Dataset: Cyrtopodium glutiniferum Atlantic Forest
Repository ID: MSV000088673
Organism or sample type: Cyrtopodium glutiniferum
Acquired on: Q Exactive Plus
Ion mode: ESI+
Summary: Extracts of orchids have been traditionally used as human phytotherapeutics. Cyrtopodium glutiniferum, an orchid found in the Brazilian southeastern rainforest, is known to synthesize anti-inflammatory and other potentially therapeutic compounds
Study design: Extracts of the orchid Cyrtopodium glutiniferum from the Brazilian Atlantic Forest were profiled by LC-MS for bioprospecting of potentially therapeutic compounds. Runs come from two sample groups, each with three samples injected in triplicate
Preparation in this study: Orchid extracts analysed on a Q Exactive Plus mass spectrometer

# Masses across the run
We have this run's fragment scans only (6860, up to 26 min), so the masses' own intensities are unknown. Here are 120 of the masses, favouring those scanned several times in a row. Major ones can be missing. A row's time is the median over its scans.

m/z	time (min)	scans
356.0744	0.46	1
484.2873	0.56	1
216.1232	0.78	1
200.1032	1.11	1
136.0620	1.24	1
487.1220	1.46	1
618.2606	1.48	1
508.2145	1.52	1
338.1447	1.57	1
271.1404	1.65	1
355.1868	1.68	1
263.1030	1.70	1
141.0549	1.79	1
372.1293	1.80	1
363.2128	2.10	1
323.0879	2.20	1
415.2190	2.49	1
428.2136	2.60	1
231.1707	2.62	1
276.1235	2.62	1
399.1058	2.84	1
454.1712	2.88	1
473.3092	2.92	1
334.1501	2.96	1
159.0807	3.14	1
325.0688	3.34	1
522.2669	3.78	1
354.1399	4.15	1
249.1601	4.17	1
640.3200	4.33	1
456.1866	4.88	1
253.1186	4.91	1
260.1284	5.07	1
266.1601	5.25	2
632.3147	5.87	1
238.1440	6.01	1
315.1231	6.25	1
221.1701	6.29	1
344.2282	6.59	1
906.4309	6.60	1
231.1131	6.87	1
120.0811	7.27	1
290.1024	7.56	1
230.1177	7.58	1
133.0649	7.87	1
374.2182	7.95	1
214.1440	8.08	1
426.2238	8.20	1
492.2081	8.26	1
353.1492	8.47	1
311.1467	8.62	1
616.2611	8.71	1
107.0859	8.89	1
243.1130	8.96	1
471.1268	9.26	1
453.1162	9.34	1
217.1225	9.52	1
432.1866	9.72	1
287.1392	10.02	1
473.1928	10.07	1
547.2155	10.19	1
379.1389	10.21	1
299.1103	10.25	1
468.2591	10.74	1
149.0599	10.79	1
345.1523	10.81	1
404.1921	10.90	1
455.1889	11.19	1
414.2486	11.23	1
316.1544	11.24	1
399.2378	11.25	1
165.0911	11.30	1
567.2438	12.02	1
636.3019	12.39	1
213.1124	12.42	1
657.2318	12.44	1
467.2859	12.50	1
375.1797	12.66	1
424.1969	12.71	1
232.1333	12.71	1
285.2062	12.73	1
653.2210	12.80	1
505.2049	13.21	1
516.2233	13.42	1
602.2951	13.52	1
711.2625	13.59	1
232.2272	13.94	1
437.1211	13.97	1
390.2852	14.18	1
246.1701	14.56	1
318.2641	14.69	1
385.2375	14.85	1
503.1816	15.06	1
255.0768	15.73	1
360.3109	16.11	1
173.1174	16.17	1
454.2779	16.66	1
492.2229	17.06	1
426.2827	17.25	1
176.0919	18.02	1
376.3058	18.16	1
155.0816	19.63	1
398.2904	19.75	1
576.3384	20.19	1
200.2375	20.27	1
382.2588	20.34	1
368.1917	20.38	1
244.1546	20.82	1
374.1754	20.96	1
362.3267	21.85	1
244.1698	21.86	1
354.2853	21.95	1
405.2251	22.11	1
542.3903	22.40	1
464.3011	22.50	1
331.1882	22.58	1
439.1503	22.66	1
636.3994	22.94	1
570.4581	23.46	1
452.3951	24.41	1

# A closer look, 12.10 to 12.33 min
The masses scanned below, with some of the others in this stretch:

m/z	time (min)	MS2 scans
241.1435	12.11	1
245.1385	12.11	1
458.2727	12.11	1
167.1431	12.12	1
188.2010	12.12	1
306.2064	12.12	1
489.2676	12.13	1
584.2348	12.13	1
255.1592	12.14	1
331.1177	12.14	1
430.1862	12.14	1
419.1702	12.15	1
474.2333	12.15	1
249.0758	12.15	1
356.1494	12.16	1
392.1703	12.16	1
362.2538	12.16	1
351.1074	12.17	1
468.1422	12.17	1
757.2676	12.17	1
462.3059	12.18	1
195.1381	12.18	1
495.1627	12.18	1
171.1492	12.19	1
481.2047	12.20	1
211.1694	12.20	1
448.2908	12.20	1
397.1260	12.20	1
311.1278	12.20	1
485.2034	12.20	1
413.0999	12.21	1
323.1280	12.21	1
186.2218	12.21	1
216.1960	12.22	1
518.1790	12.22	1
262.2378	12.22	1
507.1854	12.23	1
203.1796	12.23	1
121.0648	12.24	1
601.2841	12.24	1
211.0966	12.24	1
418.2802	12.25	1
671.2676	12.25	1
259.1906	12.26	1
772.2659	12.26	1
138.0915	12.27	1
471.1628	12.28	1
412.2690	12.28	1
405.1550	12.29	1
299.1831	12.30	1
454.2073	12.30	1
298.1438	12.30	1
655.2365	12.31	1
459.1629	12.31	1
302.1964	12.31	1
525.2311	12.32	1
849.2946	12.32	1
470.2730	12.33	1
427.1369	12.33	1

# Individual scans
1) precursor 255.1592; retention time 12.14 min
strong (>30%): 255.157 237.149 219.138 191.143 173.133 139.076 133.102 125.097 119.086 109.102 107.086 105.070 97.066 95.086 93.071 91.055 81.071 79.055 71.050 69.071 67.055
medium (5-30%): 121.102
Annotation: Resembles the [M+H-H2O]+ spectrum of Dihydroartemisinin (CC1CCC2C(C)C(O)OC3OC4(C)CCC1C32OO4, m/z 267.1591); the precursor differs by -C. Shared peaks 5, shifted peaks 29. That gives C14H23O4+. Treat the relationship as a lead only.
Annotated peaks: 67.055: C5H7+ | 69.071: C5H9+ | 71.050: C4H7O+ | 79.055: C6H7+ | 81.071: C6H9+ | 91.055: C7H7+ | 93.071: C7H9+ | 95.086: C7H11+ | 97.066: C6H9O+ | 105.070: C8H9+ | 107.086: C8H11+ | 109.102: C8H13+ | 119.086: C9H11+ | 121.102: C9H13+ | 125.097: C8H13O+ | 133.102: C10H13+ | 139.076: C8H11O2+ | 173.133: C13H17+ | 191.143: C13H19O+ | 219.138: C14H19O2+ | 237.149: C14H21O3+ | 255.157: precursor

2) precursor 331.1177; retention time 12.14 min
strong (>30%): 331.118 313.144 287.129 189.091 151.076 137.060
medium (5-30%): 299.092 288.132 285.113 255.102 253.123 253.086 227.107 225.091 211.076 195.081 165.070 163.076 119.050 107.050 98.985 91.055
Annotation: Likely formula C18H18O6 ([M+H]+, ion C18H19O6+).
Annotated peaks: 91.055: C7H7+ | 107.050: C7H7O+ | 119.050: C8H7O+ | 137.060: C8H9O2+ | 151.076: C9H11O2+ | 163.076: C10H11O2+ | 165.070: C13H9+ | 189.091: C12H13O2+ | 195.081: C14H11O+ | 211.076: C14H11O2+ | 225.091: C15H13O2+ | 227.107: C15H15O2+ | 253.086: C16H13O3+ | 253.123: C17H17O2+ | 255.102: C16H15O3+ | 285.113: C17H17O4+ | 287.129: C17H19O4+ | 299.092: C17H15O5+ | 331.118: precursor

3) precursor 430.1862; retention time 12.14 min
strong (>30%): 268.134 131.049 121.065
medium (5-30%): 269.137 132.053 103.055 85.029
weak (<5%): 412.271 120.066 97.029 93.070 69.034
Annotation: Likely formula C23H27NO7 ([M+H]+, ion C23H28NO7+). Class: Organooxygen compounds.
Structure candidates for C23H27NO7 [M+H]+, most likely first: O=C(C=Cc1ccccc1)NCCc1ccc(OC2OC(CO)C(O)C(O)C2O)cc1 (in silico), p=0.19 | other, p=0.81
Annotated peaks: 85.029: C4H5O2+ | 103.055: C8H7+ | 121.065: C8H9O+ | 131.049: C9H7O+ | 268.134: C17H18NO2+

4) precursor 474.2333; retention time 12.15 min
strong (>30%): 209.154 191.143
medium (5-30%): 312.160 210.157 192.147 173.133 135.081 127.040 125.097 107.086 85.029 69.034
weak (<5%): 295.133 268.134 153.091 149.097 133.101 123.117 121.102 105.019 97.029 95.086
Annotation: Likely formula C22H32O10 ([M+NH4]+, ion C22H36NO10+).
Annotated peaks: 69.034: C4H5O+ | 85.029: C4H5O2+ | 97.029: C5H5O2+ | 105.019: C3H5O4+ | 107.086: C8H11+ | 121.102: C9H13+ | 125.097: C8H13O+ | 127.040: C6H7O3+ | 135.081: C9H11O+ | 153.091: C9H13O2+ | 173.133: C13H17+ | 191.143: C13H19O+ | 209.154: C13H21O2+ | 312.160: C19H22NO3+

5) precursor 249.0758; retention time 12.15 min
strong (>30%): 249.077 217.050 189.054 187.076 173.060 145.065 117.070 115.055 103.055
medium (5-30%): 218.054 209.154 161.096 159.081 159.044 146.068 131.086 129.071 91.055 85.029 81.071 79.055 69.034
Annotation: The ion is C13H13O5+.
Annotated peaks: 69.034: C4H5O+ | 79.055: C6H7+ | 81.071: C6H9+ | 85.029: C4H5O2+ | 91.055: C7H7+ | 103.055: C8H7+ | 115.055: C9H7+ | 117.070: C9H9+ | 129.071: C10H9+ | 131.086: C10H11+ | 145.065: C10H9O+ | 159.044: C10H7O2+ | 159.081: C11H11O+ | 161.096: C11H13O+ | 173.060: C11H9O2+ | 187.076: C12H11O2+ | 217.050: C12H9O4+ | 249.077: precursor

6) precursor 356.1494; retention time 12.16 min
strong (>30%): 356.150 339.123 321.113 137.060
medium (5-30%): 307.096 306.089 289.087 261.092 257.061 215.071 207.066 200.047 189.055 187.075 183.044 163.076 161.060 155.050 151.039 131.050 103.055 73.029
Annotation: Best ion formula, uncertain: C20H22NO5+.
Annotated peaks: 73.029: C3H5O2+ | 103.055: C8H7+ | 131.050: C9H7O+ | 137.060: C8H9O2+ | 151.039: C8H7O3+ | 155.050: C11H7O+ | 161.060: C10H9O2+ | 163.076: C10H11O2+ | 183.044: C12H7O2+ | 187.075: C12H11O2+ | 189.055: C11H9O3+ | 207.066: C11H11O4+ | 215.071: C13H11O3+ | 261.092: C18H13O2+ | 289.087: C19H13O3+ | 321.113: C20H17O4+ | 339.123: C20H19O5+ | 356.150: precursor

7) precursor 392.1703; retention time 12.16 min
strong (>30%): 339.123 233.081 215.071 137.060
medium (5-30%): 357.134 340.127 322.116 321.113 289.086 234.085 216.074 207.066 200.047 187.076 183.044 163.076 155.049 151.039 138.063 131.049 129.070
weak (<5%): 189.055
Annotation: Likely formula C20H22O7 ([M+NH4]+, ion C20H26NO7+).
Structure candidates for C20H22O7 [M+NH4]+, most likely first: Hydroxymatairesinol, COc1cc(CC2C(=O)OCC2C(O)c2ccc(O)c(OC)c2)ccc1O, p=0.12 | COc1cc(CC2COC(=O)C2C(O)c2ccc(O)c(OC)c2)ccc1O, p=0.05 | other, p=0.83
Annotated peaks: 129.070: C10H9+ | 131.049: C9H7O+ | 137.060: C8H9O2+ | 151.039: C8H7O3+ | 155.049: C11H7O+ | 163.076: C10H11O2+ | 183.044: C12H7O2+ | 187.076: C12H11O2+ | 189.055: C11H9O3+ | 200.047: C12H8O3+• | 207.066: C11H11O4+ | 215.071: C13H11O3+ | 233.081: C13H13O4+ | 289.086: C19H13O3+ | 321.113: C20H17O4+ | 339.123: C20H19O5+ | 357.134: C20H21O6+

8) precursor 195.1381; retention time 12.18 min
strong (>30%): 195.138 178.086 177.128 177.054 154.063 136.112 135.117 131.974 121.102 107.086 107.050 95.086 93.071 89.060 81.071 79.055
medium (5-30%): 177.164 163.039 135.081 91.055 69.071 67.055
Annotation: The ion is C12H19O2+.
Annotated peaks: 67.055: C5H7+ | 69.071: C5H9+ | 79.055: C6H7+ | 81.071: C6H9+ | 91.055: C7H7+ | 93.071: C7H9+ | 95.086: C7H11+ | 107.050: C7H7O+ | 107.086: C8H11+ | 121.102: C9H13+ | 135.081: C9H11O+ | 135.117: C10H15+ | 177.128: C12H17O+ | 195.138: precursor

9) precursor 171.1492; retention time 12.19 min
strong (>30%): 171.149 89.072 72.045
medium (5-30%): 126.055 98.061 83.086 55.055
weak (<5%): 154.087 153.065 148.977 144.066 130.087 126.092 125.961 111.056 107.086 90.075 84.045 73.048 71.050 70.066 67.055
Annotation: Likely formula C9H18N2O ([M+H]+, ion C9H19N2O+).
Structure candidates for C9H18N2O [M+H]+, most likely first: 3-Cyclohexyl-1,1-dimethylurea, CN(C)C(=O)NC1CCCCC1, p=0.20 | other, p=0.80
Annotated peaks: 55.055: C4H7+ | 72.045: C3H6NO+ | 83.086: C6H11+ | 89.072: C3H9N2O+ | 98.061: C5H8NO+ | 171.149: precursor

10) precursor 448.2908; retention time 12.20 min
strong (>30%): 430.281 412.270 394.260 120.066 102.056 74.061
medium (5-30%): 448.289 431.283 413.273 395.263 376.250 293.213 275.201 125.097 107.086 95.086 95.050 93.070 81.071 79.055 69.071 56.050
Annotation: Likely formula C22H41NO8 ([M+H]+, ion C22H42NO8+).
Annotated peaks: 56.050: C3H6N+ | 69.071: C5H9+ | 74.061: C3H8NO+ | 79.055: C6H7+ | 81.071: C6H9+ | 93.070: C7H9+ | 95.050: C6H7O+ | 95.086: C7H11+ | 102.056: C4H8NO2+ | 107.086: C8H11+ | 120.066: C4H10NO3+ | 125.097: C8H13O+ | 376.250: C22H34NO4+ | 394.260: C22H36NO5+ | 412.270: C22H38NO6+ | 430.281: C22H40NO7+ | 448.289: precursor

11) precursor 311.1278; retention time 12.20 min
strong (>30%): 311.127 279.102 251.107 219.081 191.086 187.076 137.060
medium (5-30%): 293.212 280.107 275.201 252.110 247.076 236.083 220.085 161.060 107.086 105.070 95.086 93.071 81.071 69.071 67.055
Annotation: The ion is C19H19O4+.
Annotated peaks: 67.055: C5H7+ | 69.071: C5H9+ | 81.071: C6H9+ | 93.071: C7H9+ | 95.086: C7H11+ | 105.070: C8H9+ | 107.086: C8H11+ | 137.060: C8H9O2+ | 161.060: C10H9O2+ | 187.076: C12H11O2+ | 191.086: C15H11+ | 219.081: C16H11O+ | 247.076: C17H11O2+ | 251.107: C17H15O2+ | 279.102: C18H15O3+ | 311.127: precursor

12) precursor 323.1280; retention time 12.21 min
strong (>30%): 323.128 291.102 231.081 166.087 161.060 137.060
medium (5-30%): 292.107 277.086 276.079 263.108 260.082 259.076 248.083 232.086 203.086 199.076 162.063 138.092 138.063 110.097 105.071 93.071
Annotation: The ion is C20H19O4+.
Annotated peaks: 93.071: C7H9+ | 105.071: C8H9+ | 137.060: C8H9O2+ | 161.060: C10H9O2+ | 199.076: C13H11O2+ | 203.086: C16H11+ | 231.081: C17H11O+ | 248.083: C17H12O2+• | 259.076: C18H11O2+ | 263.108: C18H15O2+ | 276.079: C18H12O3+• | 291.102: C19H15O3+ | 323.128: precursor

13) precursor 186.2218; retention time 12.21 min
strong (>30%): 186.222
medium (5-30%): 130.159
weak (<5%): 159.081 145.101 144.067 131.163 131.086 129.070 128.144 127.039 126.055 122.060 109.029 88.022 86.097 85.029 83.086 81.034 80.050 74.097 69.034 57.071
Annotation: The ion is C12H28N+. Class: Organonitrogen compounds.
Annotated peaks: 57.071: C4H9+ | 74.097: C4H12N+ | 83.086: C6H11+ | 86.097: C5H12N+ | 128.144: C8H18N+ | 130.159: C8H20N+ | 186.222: precursor

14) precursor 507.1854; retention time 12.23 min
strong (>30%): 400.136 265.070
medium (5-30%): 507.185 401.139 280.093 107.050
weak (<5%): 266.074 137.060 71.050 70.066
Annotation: Low-mass fragments fit 107.050 C7H7O+. Candidate ion formulas, none certain: C24H28N4NaO7+ 0.11.

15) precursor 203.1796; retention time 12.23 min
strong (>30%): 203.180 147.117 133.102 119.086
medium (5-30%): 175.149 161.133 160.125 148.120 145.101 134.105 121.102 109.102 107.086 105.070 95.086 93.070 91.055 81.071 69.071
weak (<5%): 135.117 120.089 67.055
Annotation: The ion is C15H23+.
Annotated peaks: 67.055: C5H7+ | 69.071: C5H9+ | 81.071: C6H9+ | 91.055: C7H7+ | 93.070: C7H9+ | 95.086: C7H11+ | 105.070: C8H9+ | 107.086: C8H11+ | 109.102: C8H13+ | 119.086: C9H11+ | 121.102: C9H13+ | 133.102: C10H13+ | 135.117: C10H15+ | 145.101: C11H13+ | 147.117: C11H15+ | 160.125: C12H16+• | 161.133: C12H17+ | 175.149: C13H19+ | 203.180: precursor

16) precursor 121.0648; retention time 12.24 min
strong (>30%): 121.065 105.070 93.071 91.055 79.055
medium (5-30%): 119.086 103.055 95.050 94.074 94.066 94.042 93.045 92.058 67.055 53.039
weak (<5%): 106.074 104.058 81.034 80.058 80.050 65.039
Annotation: The ion is C8H9O+. May be an in-source fragment.
Annotated peaks: 53.039: C4H5+ | 67.055: C5H7+ | 79.055: C6H7+ | 91.055: C7H7+ | 93.071: C7H9+ | 95.050: C6H7O+ | 103.055: C8H7+ | 121.065: precursor

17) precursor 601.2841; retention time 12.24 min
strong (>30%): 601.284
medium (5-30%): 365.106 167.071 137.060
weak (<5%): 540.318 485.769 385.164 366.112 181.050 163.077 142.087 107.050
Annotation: Likely formula C27H46O13 ([M+Na]+, ion C27H46NaO13+).
Annotated peaks: 107.050: C7H7O+ | 137.060: C8H9O2+ | 163.077: C10H11O2+ | 167.071: C9H11O3+ | 181.050: C9H9O4+ | 601.284: precursor

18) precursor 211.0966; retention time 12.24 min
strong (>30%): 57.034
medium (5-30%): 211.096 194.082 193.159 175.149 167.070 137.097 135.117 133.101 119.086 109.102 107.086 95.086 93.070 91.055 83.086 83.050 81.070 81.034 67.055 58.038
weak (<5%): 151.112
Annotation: The ion is C11H15O4+.
Annotated peaks: 57.034: C3H5O+ | 67.055: C5H7+ | 81.034: C5H5O+ | 81.070: C6H9+ | 83.050: C5H7O+ | 83.086: C6H11+ | 91.055: C7H7+ | 93.070: C7H9+ | 95.086: C7H11+ | 107.086: C8H11+ | 109.102: C8H13+ | 119.086: C9H11+ | 133.101: C10H13+ | 137.097: C9H13O+ | 167.070: C9H11O3+ | 211.096: precursor

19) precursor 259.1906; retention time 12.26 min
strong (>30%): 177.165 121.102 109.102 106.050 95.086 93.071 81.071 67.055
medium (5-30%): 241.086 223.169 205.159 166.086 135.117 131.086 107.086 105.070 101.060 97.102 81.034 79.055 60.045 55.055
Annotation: Best ion formula, uncertain: C14H27O4+.
Annotated peaks: 55.055: C4H7+ | 67.055: C5H7+ | 79.055: C6H7+ | 81.034: C5H5O+ | 81.071: C6H9+ | 93.071: C7H9+ | 95.086: C7H11+ | 97.102: C7H13+ | 101.060: C5H9O2+ | 105.070: C8H9+ | 107.086: C8H11+ | 109.102: C8H13+ | 121.102: C9H13+ | 131.086: C10H11+ | 135.117: C10H15+ | 177.165: C13H21+

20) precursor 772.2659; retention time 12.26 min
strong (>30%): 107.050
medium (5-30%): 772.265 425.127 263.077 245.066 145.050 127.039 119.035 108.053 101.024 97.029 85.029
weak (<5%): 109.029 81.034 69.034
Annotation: Likely formula C34H42O19 ([M+NH4]+, ion C34H46NO19+).
Annotated peaks: 85.029: C4H5O2+ | 97.029: C5H5O2+ | 101.024: C4H5O3+ | 107.050: C7H7O+ | 109.029: C6H5O2+ | 119.035: C4H7O4+ | 127.039: C6H7O3+ | 145.050: C6H9O4+ | 263.077: C10H15O8+ | 772.265: precursor

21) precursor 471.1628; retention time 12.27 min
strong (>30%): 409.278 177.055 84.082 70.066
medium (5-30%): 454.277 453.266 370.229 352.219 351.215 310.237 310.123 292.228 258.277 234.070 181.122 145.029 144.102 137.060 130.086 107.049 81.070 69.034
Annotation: Low-mass fragments fit 144.102 C7H14NO2+, 107.049 C7H7O+, 84.082 C5H10N+, 81.070 C6H9+, 69.034 C4H5O+.

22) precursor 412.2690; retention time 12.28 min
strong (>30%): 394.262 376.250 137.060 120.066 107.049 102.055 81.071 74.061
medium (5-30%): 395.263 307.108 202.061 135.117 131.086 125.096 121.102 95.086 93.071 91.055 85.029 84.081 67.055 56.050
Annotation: Mass differences fit 2 H2O to 376.250. Low-mass fragments fit 135.117 C10H15+, 131.086 C10H11+, 125.096 C8H13O+, 121.102 C9H13+, 120.066 C4H10NO3+, 107.049 C7H7O+, 102.055 C4H8NO2+, 95.086 C7H11+, 93.071 C7H9+, 91.055 C7H7+, 85.029 C4H5O2+, 84.081 C5H10N+, 81.071 C6H9+, 74.061 C3H8NO+, 67.055 C5H7+, 56.050 C3H6N+.

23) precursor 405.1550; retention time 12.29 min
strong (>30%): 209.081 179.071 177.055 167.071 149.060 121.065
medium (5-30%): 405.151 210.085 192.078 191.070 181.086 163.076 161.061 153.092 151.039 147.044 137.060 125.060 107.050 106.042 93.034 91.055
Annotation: Likely formula C21H24O8 ([M+H]+, ion C21H25O8+).
Structure candidates for C21H24O8 [M+H]+, most likely first: Nitidanin, COc1cc(C2Oc3cc(C=CCO)cc(OC)c3OC2CO)cc(OC)c1O, p=0.13 | other, p=0.87
Annotated peaks: 91.055: C7H7+ | 93.034: C6H5O+ | 106.042: C7H6O+• | 107.050: C7H7O+ | 121.065: C8H9O+ | 125.060: C7H9O2+ | 137.060: C8H9O2+ | 147.044: C9H7O2+ | 149.060: C9H9O2+ | 151.039: C8H7O3+ | 153.092: C9H13O2+ | 161.061: C10H9O2+ | 163.076: C10H11O2+ | 167.071: C9H11O3+ | 177.055: C10H9O3+ | 179.071: C10H11O3+ | 181.086: C10H13O3+ | 191.070: C11H11O3+ | 192.078: C11H12O3+• | 209.081: C11H13O4+

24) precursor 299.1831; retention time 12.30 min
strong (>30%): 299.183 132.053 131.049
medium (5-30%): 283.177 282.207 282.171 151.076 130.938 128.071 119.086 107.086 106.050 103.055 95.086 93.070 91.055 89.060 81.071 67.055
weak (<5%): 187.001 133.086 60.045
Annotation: Low-mass fragments fit 119.086 C9H11+, 107.086 C8H11+, 106.050 C3H8NO3+, 103.055 C8H7+, 95.086 C7H11+, 93.070 C7H9+, 91.055 C7H7+, 89.060 C4H9O2+, 81.071 C6H9+, 67.055 C5H7+, 60.045 C2H6NO+.

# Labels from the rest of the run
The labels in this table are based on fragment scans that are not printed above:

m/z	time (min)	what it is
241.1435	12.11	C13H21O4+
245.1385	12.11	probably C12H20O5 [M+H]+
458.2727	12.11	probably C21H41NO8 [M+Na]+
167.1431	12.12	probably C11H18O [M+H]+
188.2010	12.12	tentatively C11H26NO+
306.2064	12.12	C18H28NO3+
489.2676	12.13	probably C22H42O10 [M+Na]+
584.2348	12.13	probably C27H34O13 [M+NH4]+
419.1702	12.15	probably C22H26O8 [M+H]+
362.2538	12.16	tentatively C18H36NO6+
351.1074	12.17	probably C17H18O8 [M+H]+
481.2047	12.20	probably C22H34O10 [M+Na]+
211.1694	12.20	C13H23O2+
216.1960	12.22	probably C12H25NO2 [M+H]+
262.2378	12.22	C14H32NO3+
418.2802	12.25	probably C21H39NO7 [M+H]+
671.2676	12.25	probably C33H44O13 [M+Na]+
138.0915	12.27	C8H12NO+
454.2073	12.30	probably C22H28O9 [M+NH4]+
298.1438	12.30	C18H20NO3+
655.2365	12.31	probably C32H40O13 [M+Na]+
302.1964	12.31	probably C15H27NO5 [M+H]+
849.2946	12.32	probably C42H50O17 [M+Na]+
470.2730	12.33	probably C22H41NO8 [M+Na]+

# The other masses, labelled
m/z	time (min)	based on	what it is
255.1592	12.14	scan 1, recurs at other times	C14H23O4+ (perhaps background, or a peak's tail)
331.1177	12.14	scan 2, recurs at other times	probably C18H18O6 [M+H]+ (perhaps background, or a peak's tail)
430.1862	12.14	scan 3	probably C23H27NO7 [M+H]+
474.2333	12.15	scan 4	probably C22H32O10 [M+NH4]+
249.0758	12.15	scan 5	C13H13O5+
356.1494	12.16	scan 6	tentatively C20H22NO5+
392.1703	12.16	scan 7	probably C20H22O7 [M+NH4]+
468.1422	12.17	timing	probably [M+K]+ of the molecule that gives 430.1862 (C23H27NO7)
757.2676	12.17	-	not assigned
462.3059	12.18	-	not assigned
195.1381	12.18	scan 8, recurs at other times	C12H19O2+ (perhaps background, or a peak's tail)
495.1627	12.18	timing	probably [M+K]+ of the molecule that gives 474.2333 (C22H32O10)
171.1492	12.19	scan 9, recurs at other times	probably C9H18N2O [M+H]+ (perhaps background, or a peak's tail)
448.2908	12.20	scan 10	probably C22H41NO8 [M+H]+
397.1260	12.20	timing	probably [M+Na]+ of the molecule that gives 392.1703 (C20H22O7)
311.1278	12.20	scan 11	C19H19O4+
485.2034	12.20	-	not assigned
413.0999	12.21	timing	probably [M+K]+ of the molecule that gives 392.1703 (C20H22O7)
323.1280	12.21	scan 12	C20H19O4+
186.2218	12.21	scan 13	C12H28N+
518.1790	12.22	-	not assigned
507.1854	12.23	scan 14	not assigned
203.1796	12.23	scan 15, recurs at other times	C15H23+ (perhaps background, or a peak's tail)
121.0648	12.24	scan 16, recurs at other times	C8H9O+ (perhaps background, or a peak's tail)
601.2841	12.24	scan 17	probably C27H46O13 [M+Na]+
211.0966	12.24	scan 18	C11H15O4+
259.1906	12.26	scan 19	tentatively C14H27O4+
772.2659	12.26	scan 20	probably C34H42O19 [M+NH4]+
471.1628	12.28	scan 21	not assigned
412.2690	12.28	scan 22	not assigned
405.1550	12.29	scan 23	probably C21H24O8 [M+H]+
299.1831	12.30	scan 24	not assigned
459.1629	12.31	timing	probably [M+Na]+ of the molecule that gives 454.2073 (C22H28O9)
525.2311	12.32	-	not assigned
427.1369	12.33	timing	probably [M+Na]+ of the molecule that gives 405.1550 (C21H24O8)

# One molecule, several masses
- At 12.14 min, 2 masses probably come from one molecule, C23H27NO7: 430.1862 [M+H]+ and 468.1422 [M+K]+.
- At 12.15 min, 2 masses probably come from one molecule, C22H32O10: 474.2333 [M+NH4]+ and 495.1627 [M+K]+.
- At 12.16 min, 3 masses probably come from one molecule, C20H22O7: 392.1703 [M+NH4]+, 397.1260 [M+Na]+ and 413.0999 [M+K]+.
- At 12.29 min, 2 masses probably come from one molecule, C21H24O8: 405.1550 [M+H]+ and 427.1369 [M+Na]+.
- At 12.30 min, 2 masses probably come from one molecule, C22H28O9: 454.2073 [M+NH4]+ and 459.1629 [M+Na]+.